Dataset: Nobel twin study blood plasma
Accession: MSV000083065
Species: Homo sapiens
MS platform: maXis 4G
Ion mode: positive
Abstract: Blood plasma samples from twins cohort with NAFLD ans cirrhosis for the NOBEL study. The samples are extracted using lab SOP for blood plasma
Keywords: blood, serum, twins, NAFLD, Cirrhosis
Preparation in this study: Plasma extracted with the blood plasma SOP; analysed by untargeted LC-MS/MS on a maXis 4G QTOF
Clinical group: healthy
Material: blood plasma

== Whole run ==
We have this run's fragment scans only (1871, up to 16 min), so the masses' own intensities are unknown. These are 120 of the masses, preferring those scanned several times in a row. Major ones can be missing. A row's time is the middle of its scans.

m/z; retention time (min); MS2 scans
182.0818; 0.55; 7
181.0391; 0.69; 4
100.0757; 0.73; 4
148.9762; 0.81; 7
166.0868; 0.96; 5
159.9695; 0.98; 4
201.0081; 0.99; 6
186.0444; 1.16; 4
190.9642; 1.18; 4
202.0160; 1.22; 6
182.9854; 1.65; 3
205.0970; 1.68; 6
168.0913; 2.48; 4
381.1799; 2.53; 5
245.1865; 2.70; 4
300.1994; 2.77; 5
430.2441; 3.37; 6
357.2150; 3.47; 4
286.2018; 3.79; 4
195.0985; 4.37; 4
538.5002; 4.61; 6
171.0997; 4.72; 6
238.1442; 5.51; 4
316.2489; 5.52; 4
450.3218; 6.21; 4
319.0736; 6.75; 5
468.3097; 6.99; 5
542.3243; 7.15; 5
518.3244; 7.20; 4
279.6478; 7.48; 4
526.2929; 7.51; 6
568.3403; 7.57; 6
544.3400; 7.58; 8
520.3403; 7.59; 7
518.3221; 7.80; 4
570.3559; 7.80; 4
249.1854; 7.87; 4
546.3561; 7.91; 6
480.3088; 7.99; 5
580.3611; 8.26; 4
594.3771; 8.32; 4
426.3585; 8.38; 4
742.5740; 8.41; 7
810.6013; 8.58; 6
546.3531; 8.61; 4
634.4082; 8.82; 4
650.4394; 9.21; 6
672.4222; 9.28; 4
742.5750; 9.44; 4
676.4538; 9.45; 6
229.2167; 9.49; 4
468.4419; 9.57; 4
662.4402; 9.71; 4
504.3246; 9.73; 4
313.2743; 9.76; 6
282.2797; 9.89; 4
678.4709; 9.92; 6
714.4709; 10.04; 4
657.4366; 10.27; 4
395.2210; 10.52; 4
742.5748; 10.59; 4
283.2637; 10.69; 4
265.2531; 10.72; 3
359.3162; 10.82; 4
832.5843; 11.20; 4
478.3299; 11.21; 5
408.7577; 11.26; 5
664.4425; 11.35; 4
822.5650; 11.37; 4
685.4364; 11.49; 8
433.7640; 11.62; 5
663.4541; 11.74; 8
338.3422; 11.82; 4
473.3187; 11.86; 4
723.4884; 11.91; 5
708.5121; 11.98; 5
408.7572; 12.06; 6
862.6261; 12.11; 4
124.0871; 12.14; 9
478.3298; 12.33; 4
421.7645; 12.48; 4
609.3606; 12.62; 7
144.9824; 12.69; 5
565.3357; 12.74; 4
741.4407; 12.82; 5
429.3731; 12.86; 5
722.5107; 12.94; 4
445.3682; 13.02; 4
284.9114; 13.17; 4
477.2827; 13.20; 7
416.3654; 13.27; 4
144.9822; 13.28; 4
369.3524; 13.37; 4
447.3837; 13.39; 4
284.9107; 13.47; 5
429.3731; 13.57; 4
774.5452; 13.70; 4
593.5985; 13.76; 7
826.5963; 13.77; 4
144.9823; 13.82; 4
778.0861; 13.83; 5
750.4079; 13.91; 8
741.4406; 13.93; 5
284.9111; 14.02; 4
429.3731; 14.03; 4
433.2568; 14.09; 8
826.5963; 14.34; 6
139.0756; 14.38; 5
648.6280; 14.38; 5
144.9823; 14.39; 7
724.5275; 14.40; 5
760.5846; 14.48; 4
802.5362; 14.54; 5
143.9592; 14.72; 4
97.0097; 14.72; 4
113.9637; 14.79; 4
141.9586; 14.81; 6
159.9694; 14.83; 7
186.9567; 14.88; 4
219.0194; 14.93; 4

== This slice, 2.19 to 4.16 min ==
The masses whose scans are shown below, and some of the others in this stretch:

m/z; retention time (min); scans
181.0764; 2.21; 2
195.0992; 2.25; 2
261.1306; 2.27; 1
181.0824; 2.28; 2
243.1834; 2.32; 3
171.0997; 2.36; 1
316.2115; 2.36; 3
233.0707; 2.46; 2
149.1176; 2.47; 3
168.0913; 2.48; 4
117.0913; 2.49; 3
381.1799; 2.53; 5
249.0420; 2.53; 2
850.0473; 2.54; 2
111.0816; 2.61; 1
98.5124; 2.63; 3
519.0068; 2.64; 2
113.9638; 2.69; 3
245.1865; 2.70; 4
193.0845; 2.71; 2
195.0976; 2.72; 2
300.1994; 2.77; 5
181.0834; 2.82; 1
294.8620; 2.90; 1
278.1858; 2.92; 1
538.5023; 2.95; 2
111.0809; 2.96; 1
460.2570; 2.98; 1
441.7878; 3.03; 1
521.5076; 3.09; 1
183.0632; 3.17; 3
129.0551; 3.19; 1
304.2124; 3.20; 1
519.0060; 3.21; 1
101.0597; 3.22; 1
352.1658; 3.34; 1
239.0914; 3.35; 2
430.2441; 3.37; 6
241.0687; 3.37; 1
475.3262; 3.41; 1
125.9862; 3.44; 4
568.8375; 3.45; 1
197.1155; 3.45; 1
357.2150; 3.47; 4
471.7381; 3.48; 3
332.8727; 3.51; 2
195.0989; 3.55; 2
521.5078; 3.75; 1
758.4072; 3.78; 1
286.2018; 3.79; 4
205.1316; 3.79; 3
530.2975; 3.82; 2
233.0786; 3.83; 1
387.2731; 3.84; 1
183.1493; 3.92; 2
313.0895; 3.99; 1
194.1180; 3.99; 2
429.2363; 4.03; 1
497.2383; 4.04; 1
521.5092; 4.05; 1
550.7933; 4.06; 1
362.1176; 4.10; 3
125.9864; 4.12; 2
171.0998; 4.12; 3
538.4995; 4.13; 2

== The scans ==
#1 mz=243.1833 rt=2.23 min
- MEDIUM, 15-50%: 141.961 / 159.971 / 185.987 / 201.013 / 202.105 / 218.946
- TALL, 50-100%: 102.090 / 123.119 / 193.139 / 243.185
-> Not annotated.

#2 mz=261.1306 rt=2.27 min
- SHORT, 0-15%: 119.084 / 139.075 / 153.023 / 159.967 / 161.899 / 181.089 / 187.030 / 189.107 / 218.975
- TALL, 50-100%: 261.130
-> Best ion formula, uncertain: C10H22NaO6+. This ion alone may not settle the call.

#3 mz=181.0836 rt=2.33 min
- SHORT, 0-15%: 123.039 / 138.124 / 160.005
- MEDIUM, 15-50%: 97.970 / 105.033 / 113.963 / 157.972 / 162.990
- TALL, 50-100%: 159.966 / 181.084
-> Reads as inorganic or metal-containing ion. This scan alone may not settle the call.

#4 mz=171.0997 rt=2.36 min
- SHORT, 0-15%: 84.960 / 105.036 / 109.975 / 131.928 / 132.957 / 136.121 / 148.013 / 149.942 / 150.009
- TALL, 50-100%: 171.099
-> Ion formula C7H16NaO3+; adduct and structure open. This ion alone may not settle the call.

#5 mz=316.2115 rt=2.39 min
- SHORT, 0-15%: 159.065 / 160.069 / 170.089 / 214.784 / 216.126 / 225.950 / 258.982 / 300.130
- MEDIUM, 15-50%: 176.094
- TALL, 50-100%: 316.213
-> Best ion formula, uncertain: C16H30NO5+. This scan alone may not settle the call.

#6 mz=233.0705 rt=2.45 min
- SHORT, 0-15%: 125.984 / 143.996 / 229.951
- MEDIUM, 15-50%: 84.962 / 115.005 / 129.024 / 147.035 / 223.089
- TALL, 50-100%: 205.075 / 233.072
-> Precursor loses CO to 205.075. Best ion formula, uncertain: C15H9N2O+. Much of the strong signal is not assigned to this ion.

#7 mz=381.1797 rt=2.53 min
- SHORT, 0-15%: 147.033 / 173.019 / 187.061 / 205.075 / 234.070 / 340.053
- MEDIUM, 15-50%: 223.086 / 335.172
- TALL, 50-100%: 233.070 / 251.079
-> Precursor loses CH2O2 to 335.172. Candidate ion formulas, none certain: C14H29N4O6S+, score 0.11.

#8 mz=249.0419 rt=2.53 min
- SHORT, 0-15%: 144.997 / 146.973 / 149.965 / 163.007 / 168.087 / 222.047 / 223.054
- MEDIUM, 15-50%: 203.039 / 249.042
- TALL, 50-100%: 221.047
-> Precursor loses CO to 221.047. C12H10ClN2O2+; most likely C12H9ClN2O2 as [M+H]+. No structure assigned. This scan alone may not settle the call.

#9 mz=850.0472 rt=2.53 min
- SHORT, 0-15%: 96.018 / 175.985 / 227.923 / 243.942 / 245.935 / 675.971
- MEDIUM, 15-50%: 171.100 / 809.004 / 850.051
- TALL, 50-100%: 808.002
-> Precursor loses C3H6 to 808.002. Fragments with one fitting formula: 96.018 C3H2N3O+.

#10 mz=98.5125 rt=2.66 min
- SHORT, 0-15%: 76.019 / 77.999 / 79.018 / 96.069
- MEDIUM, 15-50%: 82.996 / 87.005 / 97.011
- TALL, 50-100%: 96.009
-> No annotation.

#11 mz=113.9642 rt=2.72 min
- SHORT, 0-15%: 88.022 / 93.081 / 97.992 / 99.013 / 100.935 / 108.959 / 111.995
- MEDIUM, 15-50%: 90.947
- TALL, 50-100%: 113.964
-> Reads as iron adduct ion (FeC2H4NO+). This scan alone may not settle the call.

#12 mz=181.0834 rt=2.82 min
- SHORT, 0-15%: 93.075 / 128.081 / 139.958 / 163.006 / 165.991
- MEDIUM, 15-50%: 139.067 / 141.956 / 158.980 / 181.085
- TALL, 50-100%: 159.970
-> Reads as inorganic or metal-containing ion. This scan alone may not settle the call.

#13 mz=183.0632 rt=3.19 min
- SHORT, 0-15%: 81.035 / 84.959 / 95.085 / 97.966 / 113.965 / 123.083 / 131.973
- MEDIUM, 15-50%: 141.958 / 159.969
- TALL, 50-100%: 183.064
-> Reads as inorganic or metal-containing ion. This scan alone may not settle the call.

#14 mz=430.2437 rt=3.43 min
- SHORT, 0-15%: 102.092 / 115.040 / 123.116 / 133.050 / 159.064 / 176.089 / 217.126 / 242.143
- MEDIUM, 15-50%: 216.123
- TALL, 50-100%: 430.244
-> Best ion formula, uncertain: C21H36NO8+. This scan alone may not settle the call.

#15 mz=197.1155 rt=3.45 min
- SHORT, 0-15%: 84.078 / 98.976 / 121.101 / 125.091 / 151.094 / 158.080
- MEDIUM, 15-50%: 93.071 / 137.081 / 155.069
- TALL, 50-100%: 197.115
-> Precursor loses C3H6 to 155.069. Fragments with one fitting formula: 121.101 C9H13+.

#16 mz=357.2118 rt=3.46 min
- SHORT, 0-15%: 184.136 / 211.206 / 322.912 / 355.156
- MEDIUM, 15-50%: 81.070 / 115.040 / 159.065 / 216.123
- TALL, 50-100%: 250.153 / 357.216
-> Fragments with one fitting formula: 81.070 C6H9+.

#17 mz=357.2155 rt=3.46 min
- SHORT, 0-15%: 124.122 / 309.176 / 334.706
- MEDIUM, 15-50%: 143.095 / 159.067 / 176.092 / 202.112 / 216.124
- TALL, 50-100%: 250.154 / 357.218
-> No confident match or formula.

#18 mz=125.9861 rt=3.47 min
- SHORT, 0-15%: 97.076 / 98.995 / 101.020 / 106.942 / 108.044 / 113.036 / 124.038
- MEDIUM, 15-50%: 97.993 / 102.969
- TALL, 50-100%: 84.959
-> Reads as inorganic or metal-containing ion.

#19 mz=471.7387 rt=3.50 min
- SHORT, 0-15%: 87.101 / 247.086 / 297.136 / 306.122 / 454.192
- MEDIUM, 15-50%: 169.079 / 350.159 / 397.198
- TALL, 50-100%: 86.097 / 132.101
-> Fragments with one fitting formula: 86.097 C5H12N+. Often a marker: 86.097 (leucine or isoleucine immonium); isomers are possible.

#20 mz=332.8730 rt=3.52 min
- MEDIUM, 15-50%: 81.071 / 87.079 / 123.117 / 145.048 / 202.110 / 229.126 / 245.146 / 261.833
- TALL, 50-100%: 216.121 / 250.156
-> Fragments with one fitting formula: 123.117 C9H15+, 81.071 C6H9+.

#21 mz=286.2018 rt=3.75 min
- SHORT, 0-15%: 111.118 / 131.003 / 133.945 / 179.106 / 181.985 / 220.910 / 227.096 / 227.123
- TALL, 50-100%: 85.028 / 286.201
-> Fragment formulas: 111.118 C8H15+, 85.028 C4H5O2+. Best ion formula, uncertain: C15H28NO4+.

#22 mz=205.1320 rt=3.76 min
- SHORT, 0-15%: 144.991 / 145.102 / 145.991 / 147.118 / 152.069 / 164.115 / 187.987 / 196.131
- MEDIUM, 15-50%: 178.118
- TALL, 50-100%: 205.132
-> Ion formula C10H18N2NaO+; adduct and structure open. This scan alone may not settle the call.

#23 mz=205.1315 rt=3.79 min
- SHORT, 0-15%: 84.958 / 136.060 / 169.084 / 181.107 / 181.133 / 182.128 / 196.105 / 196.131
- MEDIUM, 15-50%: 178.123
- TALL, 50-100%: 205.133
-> Ion formula C10H18N2NaO+; adduct and structure open. This scan alone may not settle the call.

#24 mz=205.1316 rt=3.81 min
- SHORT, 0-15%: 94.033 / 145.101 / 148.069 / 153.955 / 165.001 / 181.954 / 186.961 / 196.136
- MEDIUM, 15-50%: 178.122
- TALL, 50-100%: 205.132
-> Precursor loses HCN to 178.122. Ion formula C10H18N2NaO+; adduct and structure open. This scan alone may not settle the call.

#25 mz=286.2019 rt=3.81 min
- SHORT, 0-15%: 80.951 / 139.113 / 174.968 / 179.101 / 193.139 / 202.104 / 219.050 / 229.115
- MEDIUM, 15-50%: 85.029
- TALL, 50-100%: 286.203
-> Best ion formula, uncertain: C15H28NO4+.

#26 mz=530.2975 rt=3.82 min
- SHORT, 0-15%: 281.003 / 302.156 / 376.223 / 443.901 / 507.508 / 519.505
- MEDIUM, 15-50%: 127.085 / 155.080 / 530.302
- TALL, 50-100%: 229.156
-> Assigned ions: 376.223 C20H30N3O4+, 229.156 C11H21N2O3+. Best ion formula, uncertain: C27H40N5O6+.
Possible structures for C27H39N5O6 [M+H]+ (probability): CCC(C)C(NC(=O)C1CCCN1C(=O)C(Cc1ccccc1)NC(=O)C1CCCN1C(=O)CN)C(=O)O, p=0.31; CC(C)CC(NC(=O)C1CCCN1C(=O)C(Cc1ccccc1)NC(=O)C1CCCN1C(=O)CN)C(=O)O, p=0.05; something else, p=0.64

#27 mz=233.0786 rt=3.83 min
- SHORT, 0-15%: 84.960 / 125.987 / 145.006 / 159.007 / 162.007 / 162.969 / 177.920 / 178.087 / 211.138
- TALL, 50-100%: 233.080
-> Best ion formula, uncertain: C11H14NaO4+. This ion alone may not settle the call.

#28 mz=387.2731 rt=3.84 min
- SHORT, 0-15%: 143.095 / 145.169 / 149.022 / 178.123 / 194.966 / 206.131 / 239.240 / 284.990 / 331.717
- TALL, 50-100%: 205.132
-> Ion formula C20H36N4NaO2+; adduct and structure open. This scan alone may not settle the call.

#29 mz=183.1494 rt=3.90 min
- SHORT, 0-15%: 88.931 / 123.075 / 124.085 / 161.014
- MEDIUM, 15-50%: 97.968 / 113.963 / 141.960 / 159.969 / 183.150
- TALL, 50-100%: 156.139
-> Precursor loses HCN to 156.139. C10H19N2O+; most likely C10H18N2O as [M+H]+. No structure assigned. Much of the strong signal is not assigned to this ion.

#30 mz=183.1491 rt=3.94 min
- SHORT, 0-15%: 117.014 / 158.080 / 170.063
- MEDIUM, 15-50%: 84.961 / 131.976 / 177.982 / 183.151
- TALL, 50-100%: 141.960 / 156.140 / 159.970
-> Best ion formula, uncertain: C10H19N2O+. Much of the strong signal is not assigned to this ion.

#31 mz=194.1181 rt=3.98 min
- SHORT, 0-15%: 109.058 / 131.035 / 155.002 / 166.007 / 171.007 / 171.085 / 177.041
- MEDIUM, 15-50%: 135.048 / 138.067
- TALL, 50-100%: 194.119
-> Best ion formula, uncertain: C11H16NO2+.

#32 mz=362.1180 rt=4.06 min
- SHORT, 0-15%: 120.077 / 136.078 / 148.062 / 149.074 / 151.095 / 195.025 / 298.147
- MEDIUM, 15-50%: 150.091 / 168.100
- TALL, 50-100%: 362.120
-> Assigned ions: 150.091 C9H12NO+, 149.074 C5H13N2OS+, 120.077 C3H10N3O2+. [M+H]+ of C17H19N3O4S; best candidate, uncertain: Omeprazole sulfone, COc1ccc2nc(S(=O)(=O)Cc3ncc(C)c(OC)c3C)[nH]c2c1.

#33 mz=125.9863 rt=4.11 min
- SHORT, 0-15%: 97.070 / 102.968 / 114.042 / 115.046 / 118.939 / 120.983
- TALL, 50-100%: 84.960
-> Reads as calcium adduct ion (CaC3H4NO2+).

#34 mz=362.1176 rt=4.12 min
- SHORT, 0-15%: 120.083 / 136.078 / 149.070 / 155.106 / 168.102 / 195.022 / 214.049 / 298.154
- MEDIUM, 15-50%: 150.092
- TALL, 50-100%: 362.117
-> Assigned product ions: 168.102 C9H14NO2+, 150.092 C9H12NO+. [M+H]+ of C17H19N3O4S; best candidate, uncertain: Omeprazole sulfone, COc1ccc2nc(S(=O)(=O)Cc3ncc(C)c(OC)c3C)[nH]c2c1. Likely class: Benzimidazoles.
Possible structures for C17H19N3O4S [M+H]+ (probability): Omeprazole sulfone, COc1ccc2nc(S(=O)(=O)Cc3ncc(C)c(OC)c3C)[nH]c2c1, p=0.58; COc1ccc2nc([S+]([O-])Cc3c(C)c(OC)c(C)c[n+]3[O-])[nH]c2c1, p=0.07; something else, p=0.35

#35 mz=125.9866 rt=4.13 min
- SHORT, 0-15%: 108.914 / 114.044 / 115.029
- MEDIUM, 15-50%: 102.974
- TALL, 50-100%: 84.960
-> Reads as calcium adduct ion (CaC3H4NO2+). This scan alone may not settle the call.

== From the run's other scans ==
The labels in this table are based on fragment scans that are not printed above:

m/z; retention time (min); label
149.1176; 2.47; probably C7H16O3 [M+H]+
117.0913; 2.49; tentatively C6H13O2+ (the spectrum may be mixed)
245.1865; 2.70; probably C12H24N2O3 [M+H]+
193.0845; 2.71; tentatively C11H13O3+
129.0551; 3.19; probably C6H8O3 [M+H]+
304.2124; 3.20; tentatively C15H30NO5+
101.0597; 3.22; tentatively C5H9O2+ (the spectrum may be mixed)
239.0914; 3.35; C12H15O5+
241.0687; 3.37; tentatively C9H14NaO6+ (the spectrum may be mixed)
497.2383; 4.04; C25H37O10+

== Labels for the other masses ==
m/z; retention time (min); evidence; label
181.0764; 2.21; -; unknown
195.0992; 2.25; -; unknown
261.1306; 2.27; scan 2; tentatively C10H22NaO6+
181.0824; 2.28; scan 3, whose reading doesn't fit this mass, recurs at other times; unknown (perhaps background, or a peak's tail)
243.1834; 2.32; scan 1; unknown
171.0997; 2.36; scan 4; probably C7H16NaO3+
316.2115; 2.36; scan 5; tentatively C16H30NO5+
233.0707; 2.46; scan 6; tentatively C15H9N2O+ (the spectrum may be mixed)
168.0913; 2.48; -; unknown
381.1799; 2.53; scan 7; unknown
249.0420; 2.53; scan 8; probably C12H9ClN2O2 [M+H]+
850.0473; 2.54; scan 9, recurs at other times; unknown (perhaps background, or a peak's tail)
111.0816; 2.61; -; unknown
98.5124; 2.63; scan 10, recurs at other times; unknown (perhaps background, or a peak's tail)
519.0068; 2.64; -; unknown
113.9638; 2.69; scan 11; probably an iron adduct ion
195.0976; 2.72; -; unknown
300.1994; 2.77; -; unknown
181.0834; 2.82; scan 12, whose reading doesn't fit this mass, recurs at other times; unknown (perhaps background, or a peak's tail)
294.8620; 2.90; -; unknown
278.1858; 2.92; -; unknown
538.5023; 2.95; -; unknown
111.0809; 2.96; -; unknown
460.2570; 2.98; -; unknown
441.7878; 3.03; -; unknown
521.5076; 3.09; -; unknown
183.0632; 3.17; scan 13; probably an inorganic or metal-containing ion
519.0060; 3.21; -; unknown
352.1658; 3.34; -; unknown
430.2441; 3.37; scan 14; tentatively C21H36NO8+
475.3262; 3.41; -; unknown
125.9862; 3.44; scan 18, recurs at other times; probably an inorganic or metal-containing ion (perhaps background, or a peak's tail)
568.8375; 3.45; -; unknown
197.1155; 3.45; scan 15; unknown
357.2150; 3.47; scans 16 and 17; unknown
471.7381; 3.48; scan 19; unknown
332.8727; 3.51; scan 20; unknown
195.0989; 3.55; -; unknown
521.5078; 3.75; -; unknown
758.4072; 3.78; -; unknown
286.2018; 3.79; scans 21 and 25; tentatively C15H28NO4+
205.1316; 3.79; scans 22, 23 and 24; probably C10H18N2NaO+
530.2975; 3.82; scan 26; tentatively C27H40N5O6+
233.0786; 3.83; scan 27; tentatively C11H14NaO4+
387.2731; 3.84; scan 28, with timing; probably [2M+Na]+ of the molecule that gives 183.1493 (C10H18N2O)
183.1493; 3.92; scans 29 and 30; probably C10H18N2O [M+H]+ (the spectrum may be mixed)
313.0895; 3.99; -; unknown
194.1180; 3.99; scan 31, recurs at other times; tentatively C11H16NO2+ (perhaps background, or a peak's tail)
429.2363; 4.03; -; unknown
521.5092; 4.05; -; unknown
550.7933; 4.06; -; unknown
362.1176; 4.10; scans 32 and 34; tentatively Omeprazole sulfone, C17H19N3O4S [M+H]+
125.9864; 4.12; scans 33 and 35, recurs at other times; probably a calcium adduct ion (perhaps background, or a peak's tail)
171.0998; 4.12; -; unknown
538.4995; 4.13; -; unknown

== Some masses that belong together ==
- At 3.92 min, 2 masses probably come from one molecule, C10H18N2O: 183.1493 [M+H]+ and 387.2731 [2M+Na]+.